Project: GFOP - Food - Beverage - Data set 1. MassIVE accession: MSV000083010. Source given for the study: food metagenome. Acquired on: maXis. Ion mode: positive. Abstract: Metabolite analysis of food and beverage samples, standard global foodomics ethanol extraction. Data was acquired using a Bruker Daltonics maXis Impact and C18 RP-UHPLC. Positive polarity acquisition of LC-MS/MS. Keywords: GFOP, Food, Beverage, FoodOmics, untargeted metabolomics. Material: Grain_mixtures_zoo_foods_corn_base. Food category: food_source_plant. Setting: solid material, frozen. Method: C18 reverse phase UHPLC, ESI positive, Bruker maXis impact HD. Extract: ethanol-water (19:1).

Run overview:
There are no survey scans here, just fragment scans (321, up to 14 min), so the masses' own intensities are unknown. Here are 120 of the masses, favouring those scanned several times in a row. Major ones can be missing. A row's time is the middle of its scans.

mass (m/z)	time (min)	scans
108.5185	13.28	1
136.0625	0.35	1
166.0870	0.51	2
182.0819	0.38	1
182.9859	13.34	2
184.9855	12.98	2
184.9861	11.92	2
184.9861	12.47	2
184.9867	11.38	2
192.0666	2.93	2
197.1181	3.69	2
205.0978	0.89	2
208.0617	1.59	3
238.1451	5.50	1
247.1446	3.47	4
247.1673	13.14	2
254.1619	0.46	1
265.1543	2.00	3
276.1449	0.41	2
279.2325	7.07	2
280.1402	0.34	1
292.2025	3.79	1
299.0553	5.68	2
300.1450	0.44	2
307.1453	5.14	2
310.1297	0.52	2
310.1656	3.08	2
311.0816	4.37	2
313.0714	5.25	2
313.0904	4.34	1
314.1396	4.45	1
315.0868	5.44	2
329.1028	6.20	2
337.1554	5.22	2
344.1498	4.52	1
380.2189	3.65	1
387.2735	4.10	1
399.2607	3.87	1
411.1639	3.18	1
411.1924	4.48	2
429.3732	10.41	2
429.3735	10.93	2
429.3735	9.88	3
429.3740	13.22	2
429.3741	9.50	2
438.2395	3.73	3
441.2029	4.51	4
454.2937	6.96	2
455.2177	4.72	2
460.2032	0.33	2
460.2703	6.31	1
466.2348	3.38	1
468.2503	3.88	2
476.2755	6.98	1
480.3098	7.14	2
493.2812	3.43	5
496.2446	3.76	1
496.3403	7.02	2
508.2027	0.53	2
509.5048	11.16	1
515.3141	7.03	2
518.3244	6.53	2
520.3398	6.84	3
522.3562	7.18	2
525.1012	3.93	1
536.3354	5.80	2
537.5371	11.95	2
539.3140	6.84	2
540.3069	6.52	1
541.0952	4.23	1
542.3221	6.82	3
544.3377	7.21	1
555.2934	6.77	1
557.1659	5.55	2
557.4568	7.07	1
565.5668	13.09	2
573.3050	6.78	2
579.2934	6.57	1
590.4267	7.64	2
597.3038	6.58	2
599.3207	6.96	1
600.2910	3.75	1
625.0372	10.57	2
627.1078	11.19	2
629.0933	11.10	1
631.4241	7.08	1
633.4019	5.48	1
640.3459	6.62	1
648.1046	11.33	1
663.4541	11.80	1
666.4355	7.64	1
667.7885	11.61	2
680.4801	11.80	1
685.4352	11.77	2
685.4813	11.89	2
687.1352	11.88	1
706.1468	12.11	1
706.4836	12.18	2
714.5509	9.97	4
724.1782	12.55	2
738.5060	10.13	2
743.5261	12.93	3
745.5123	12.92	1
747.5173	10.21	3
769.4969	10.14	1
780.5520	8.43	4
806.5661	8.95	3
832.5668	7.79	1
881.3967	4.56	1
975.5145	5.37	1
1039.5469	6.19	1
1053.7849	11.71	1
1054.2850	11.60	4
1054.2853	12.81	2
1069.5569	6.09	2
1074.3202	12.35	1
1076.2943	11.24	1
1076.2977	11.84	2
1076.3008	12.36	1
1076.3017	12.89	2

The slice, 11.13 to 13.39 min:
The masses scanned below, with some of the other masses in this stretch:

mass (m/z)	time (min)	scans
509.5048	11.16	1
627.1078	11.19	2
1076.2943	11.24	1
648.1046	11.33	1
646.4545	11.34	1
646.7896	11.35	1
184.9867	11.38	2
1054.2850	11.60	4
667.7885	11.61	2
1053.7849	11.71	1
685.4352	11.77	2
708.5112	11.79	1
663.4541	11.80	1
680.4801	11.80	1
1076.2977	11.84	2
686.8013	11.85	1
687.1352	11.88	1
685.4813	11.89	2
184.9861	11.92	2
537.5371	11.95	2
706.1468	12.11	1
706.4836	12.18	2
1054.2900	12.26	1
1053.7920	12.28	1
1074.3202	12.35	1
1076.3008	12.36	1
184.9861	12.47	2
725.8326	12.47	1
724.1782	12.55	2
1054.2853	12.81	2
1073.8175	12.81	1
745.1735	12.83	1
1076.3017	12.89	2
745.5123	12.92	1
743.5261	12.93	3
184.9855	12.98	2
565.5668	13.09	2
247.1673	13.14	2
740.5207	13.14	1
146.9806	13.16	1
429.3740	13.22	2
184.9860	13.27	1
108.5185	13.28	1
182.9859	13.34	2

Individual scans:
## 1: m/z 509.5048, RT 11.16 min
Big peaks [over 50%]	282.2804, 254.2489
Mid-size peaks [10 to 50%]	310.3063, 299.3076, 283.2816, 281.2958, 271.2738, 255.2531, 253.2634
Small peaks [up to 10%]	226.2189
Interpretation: [M+H]+ of C32H64N2O2; a weak lead is N-[2-(tetradecanoylamino)ethyl]hexadecanamide, CCCCCCCCCCCCCCCC(=O)NCCNC(=O)CCCCCCCCCCCCC or something close to it.
Assigned peaks: 299.3076 C18H39N2O+; 282.2804 C18H36NO+; 281.2958 C18H37N2+; 254.2489 C16H32NO+; 226.2189 C14H28NO+

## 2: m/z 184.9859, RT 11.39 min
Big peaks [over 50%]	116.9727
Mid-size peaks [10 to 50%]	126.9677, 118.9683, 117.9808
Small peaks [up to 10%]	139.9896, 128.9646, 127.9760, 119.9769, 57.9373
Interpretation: Likely inorganic or metal-containing ion.

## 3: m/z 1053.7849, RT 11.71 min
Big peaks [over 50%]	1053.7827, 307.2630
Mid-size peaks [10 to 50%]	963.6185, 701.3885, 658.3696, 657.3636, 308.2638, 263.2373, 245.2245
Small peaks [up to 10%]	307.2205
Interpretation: No annotation.

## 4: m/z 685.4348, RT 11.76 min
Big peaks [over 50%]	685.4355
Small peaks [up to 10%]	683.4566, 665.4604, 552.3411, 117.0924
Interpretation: Best ion formula, uncertain: C42H63NaO4P+. Another ion of the same compound would help confirm this.

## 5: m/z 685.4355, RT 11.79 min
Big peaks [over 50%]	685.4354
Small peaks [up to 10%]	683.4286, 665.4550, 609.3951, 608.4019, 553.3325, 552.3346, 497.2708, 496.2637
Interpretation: Best ion formula, uncertain: C42H63NaO4P+. Another ion of the same compound would help confirm this.

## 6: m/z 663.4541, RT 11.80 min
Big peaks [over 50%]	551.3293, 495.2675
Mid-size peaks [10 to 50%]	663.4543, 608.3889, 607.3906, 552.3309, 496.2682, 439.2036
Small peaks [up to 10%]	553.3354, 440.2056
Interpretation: C42H63O4P, seen as [M+H]+. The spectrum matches Tris(2,4-di-tert-butylphenyl)phosphate, CC(C)(C)c1ccc(OP(=O)(Oc2ccc(C(C)(C)C)cc2C(C)(C)C)Oc2ccc(C(C)(C)C)cc2C(C)(C)C)c(C(C)(C)C)c1 (MSI level 2).
Assigned peaks: 663.4543 C42H64O4P+ (precursor); 551.3293 C34H48O4P+; 495.2675 C30H40O4P+; 439.2036 C26H32O4P+

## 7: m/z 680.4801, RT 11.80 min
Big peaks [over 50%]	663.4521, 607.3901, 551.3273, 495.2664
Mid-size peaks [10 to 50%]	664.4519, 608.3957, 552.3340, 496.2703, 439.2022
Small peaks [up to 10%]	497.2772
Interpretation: Elutes with scan 6, and together they fit one molecule, C42H63O4P, as [M+H]+ there and [M+NH4]+ here. That would make the ion C42H67NO4P+.

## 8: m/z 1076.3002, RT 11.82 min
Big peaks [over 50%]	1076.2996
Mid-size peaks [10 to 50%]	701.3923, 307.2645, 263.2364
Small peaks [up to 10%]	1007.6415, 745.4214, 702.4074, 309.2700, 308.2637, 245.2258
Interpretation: No confident match or formula.

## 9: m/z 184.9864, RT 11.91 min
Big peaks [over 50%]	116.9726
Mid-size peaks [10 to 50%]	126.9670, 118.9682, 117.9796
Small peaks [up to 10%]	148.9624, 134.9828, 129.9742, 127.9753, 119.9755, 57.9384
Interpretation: Likely inorganic or metal-containing ion.

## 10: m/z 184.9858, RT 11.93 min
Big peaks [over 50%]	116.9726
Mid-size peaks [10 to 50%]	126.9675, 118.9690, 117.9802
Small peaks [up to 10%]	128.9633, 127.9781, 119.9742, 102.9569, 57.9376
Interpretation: Likely inorganic or metal-containing ion.

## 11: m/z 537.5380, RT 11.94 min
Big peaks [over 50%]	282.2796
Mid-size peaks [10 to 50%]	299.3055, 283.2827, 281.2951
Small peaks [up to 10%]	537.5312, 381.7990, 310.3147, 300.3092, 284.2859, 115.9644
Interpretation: [M+H]+ of C34H68N2O2; a weak lead is N-[2-(hexadecanoylamino)ethyl]hexadecanamide, CCCCCCCCCCCCCCCC(=O)NCCNC(=O)CCCCCCCCCCCCCCC or something close to it. Class: Fatty Acyls.
Assigned peaks: 282.2796 C18H36NO+; 281.2951 C18H37N2+

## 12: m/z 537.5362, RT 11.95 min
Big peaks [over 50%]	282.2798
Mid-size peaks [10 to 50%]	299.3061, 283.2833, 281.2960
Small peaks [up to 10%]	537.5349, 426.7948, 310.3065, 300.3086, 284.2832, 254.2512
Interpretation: [M+H]+ of C34H68N2O2; a weak lead is N-[2-(hexadecanoylamino)ethyl]hexadecanamide, CCCCCCCCCCCCCCCC(=O)NCCNC(=O)CCCCCCCCCCCCCCC or something close to it.
Assigned peaks: 537.5349 C34H69N2O2+ (precursor); 299.3061 C18H39N2O+; 282.2798 C18H36NO+; 281.2960 C18H37N2+

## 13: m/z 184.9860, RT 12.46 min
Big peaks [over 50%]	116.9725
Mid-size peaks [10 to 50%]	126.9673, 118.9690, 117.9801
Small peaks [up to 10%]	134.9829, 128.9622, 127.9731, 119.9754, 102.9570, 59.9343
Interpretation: Likely inorganic or metal-containing ion.

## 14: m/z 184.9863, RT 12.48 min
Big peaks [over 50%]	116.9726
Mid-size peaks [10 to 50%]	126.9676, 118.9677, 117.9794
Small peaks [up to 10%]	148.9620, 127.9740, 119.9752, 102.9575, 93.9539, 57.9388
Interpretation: Likely inorganic or metal-containing ion.

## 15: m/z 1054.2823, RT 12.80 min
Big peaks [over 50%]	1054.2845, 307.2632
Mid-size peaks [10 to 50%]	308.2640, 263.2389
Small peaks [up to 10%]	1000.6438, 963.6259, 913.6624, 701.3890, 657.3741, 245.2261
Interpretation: Unknown.

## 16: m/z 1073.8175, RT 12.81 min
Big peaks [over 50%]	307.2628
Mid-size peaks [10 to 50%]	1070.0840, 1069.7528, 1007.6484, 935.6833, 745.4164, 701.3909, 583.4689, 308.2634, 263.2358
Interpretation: Unknown.

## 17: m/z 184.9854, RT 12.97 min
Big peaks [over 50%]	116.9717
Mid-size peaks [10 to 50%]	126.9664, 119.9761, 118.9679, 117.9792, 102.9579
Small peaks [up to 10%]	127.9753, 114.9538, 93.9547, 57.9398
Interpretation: Likely inorganic or metal-containing ion.

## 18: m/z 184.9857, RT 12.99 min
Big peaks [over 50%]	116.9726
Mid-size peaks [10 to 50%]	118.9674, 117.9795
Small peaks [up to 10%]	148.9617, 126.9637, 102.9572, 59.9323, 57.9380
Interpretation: Likely inorganic or metal-containing ion.

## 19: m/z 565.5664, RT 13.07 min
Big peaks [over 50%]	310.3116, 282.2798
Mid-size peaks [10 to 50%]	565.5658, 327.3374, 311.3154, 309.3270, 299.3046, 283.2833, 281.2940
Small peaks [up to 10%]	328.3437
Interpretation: [M+H]+ of C36H72N2O2; a weak lead is N-[2-(hexadecanoylamino)ethyl]octadecanamide, CCCCCCCCCCCCCCCCCC(=O)NCCNC(=O)CCCCCCCCCCCCCCC or something close to it.
Assigned peaks: 565.5658 C36H73N2O2+ (precursor); 327.3374 C20H43N2O+; 310.3116 C20H40NO+; 309.3270 C20H41N2+; 282.2798 C18H36NO+

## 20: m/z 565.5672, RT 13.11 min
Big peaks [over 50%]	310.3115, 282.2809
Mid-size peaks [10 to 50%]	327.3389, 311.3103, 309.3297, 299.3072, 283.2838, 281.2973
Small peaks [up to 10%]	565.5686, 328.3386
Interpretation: [M+H]+ of C36H72N2O2; a weak lead is N-[2-(hexadecanoylamino)ethyl]octadecanamide, CCCCCCCCCCCCCCCCCC(=O)NCCNC(=O)CCCCCCCCCCCCCCC or something close to it. Class: Fatty Acyls.
Assigned peaks: 565.5686 C36H73N2O2+ (precursor); 327.3389 C20H43N2O+; 310.3115 C20H40NO+; 309.3297 C20H41N2+; 299.3072 C18H39N2O+; 282.2809 C18H36NO+; 281.2973 C18H37N2+

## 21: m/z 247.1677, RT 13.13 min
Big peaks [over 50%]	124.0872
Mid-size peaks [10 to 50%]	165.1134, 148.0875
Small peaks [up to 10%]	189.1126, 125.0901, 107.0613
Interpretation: Best ion formula, uncertain: C12H19N6+.
Assigned peaks: 148.0875 C8H10N3+ (C4H9N3 lost); 124.0872 C6H10N3+; 107.0613 C6H7N2+

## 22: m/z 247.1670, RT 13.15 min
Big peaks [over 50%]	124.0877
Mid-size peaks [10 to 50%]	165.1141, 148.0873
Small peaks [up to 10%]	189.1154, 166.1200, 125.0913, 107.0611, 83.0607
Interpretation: Best ion formula, uncertain: C12H19N6+.
Assigned peaks: 165.1141 C8H13N4+ (C4H6N2 lost); 148.0873 C8H10N3+ (C4H9N3 lost); 124.0877 C6H10N3+; 107.0611 C6H7N2+

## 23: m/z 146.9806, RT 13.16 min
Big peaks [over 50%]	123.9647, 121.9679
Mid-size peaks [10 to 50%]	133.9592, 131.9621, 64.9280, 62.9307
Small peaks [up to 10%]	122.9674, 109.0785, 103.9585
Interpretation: Likely inorganic or metal-containing ion.

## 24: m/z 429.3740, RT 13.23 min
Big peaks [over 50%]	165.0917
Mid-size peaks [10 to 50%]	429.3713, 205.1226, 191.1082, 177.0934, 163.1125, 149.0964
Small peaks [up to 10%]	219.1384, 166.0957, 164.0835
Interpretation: Ion C29H49O2+, likely [M+H]+ of C29H48O2; structure open.
Assigned peaks: 429.3713 C29H49O2+ (precursor); 219.1384 C14H19O2+; 205.1226 C13H17O2+; 191.1082 C12H15O2+; 165.0917 C10H13O2+; 163.1125 C11H15O+; 149.0964 C10H13O+

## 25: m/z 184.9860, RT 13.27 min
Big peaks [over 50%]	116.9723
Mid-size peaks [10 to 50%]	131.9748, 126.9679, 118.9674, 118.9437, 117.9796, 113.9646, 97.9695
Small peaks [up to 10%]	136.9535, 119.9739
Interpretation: Likely inorganic or metal-containing ion.

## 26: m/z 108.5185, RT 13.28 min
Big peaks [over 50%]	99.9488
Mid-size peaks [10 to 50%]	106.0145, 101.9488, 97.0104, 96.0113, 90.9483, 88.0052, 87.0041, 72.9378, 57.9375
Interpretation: Likely inorganic or metal-containing ion.

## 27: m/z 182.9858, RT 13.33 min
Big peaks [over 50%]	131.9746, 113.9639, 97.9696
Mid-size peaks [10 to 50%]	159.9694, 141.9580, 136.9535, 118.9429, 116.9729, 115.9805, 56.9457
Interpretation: Likely inorganic or metal-containing ion.

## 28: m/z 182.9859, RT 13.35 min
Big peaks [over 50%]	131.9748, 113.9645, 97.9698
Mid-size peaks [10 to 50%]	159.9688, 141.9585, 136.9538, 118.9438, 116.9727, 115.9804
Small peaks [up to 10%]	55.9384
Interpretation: Likely inorganic or metal-containing ion.

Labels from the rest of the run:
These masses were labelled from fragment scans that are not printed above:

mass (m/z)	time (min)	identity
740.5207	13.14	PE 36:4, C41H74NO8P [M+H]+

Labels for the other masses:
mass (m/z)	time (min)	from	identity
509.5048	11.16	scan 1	tentatively N-[2-(tetradecanoylamino)ethyl]hexadecanamide or an isomer, C32H64N2O2 [M+H]+, usually a lab contaminant
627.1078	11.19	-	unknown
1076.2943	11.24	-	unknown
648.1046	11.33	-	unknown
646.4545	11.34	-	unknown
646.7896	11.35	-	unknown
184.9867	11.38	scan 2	probably an inorganic or metal-containing ion
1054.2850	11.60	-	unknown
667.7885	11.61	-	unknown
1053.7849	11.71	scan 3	unknown
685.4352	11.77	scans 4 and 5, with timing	probably [M+Na]+ of the molecule that gives 663.4541 (putatively Tris(2,4-di-tert-butylphenyl)phosphate), usually a lab contaminant
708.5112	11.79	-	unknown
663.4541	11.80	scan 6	putatively Tris(2,4-di-tert-butylphenyl)phosphate, C42H63O4P [M+H]+, usually a lab contaminant
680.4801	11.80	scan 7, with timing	probably [M+NH4]+ of the molecule that gives 663.4541 (putatively Tris(2,4-di-tert-butylphenyl)phosphate), usually a lab contaminant
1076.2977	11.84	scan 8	unknown
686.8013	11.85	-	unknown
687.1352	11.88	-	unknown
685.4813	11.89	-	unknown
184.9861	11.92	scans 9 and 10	probably an inorganic or metal-containing ion
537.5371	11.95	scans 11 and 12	tentatively N-[2-(hexadecanoylamino)ethyl]hexadecanamide or an isomer, C34H68N2O2 [M+H]+, usually a lab contaminant
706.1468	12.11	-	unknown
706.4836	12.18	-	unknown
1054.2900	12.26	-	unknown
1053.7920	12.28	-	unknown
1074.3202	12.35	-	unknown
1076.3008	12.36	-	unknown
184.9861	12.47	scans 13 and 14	probably an inorganic or metal-containing ion
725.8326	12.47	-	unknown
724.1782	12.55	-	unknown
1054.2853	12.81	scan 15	unknown
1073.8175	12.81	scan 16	unknown
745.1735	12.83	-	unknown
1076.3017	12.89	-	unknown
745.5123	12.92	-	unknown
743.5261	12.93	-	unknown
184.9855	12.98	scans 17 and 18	probably an inorganic or metal-containing ion
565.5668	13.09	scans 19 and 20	tentatively N-[2-(hexadecanoylamino)ethyl]octadecanamide or an isomer, C36H72N2O2 [M+H]+, usually a lab contaminant
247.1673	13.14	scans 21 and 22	tentatively C12H19N6+
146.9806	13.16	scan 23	probably an inorganic or metal-containing ion
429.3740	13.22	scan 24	probably C29H48O2 [M+H]+
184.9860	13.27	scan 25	probably an inorganic or metal-containing ion
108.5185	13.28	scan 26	probably an inorganic or metal-containing ion
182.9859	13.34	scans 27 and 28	probably an inorganic or metal-containing ion

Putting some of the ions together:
- At 11.80 min, 3 masses probably come from one molecule, putatively Tris(2,4-di-tert-butylphenyl)phosphate (C42H63O4P), usually a lab contaminant: 663.4541 [M+H]+, 685.4352 [M+Na]+ and 680.4801 [M+NH4]+.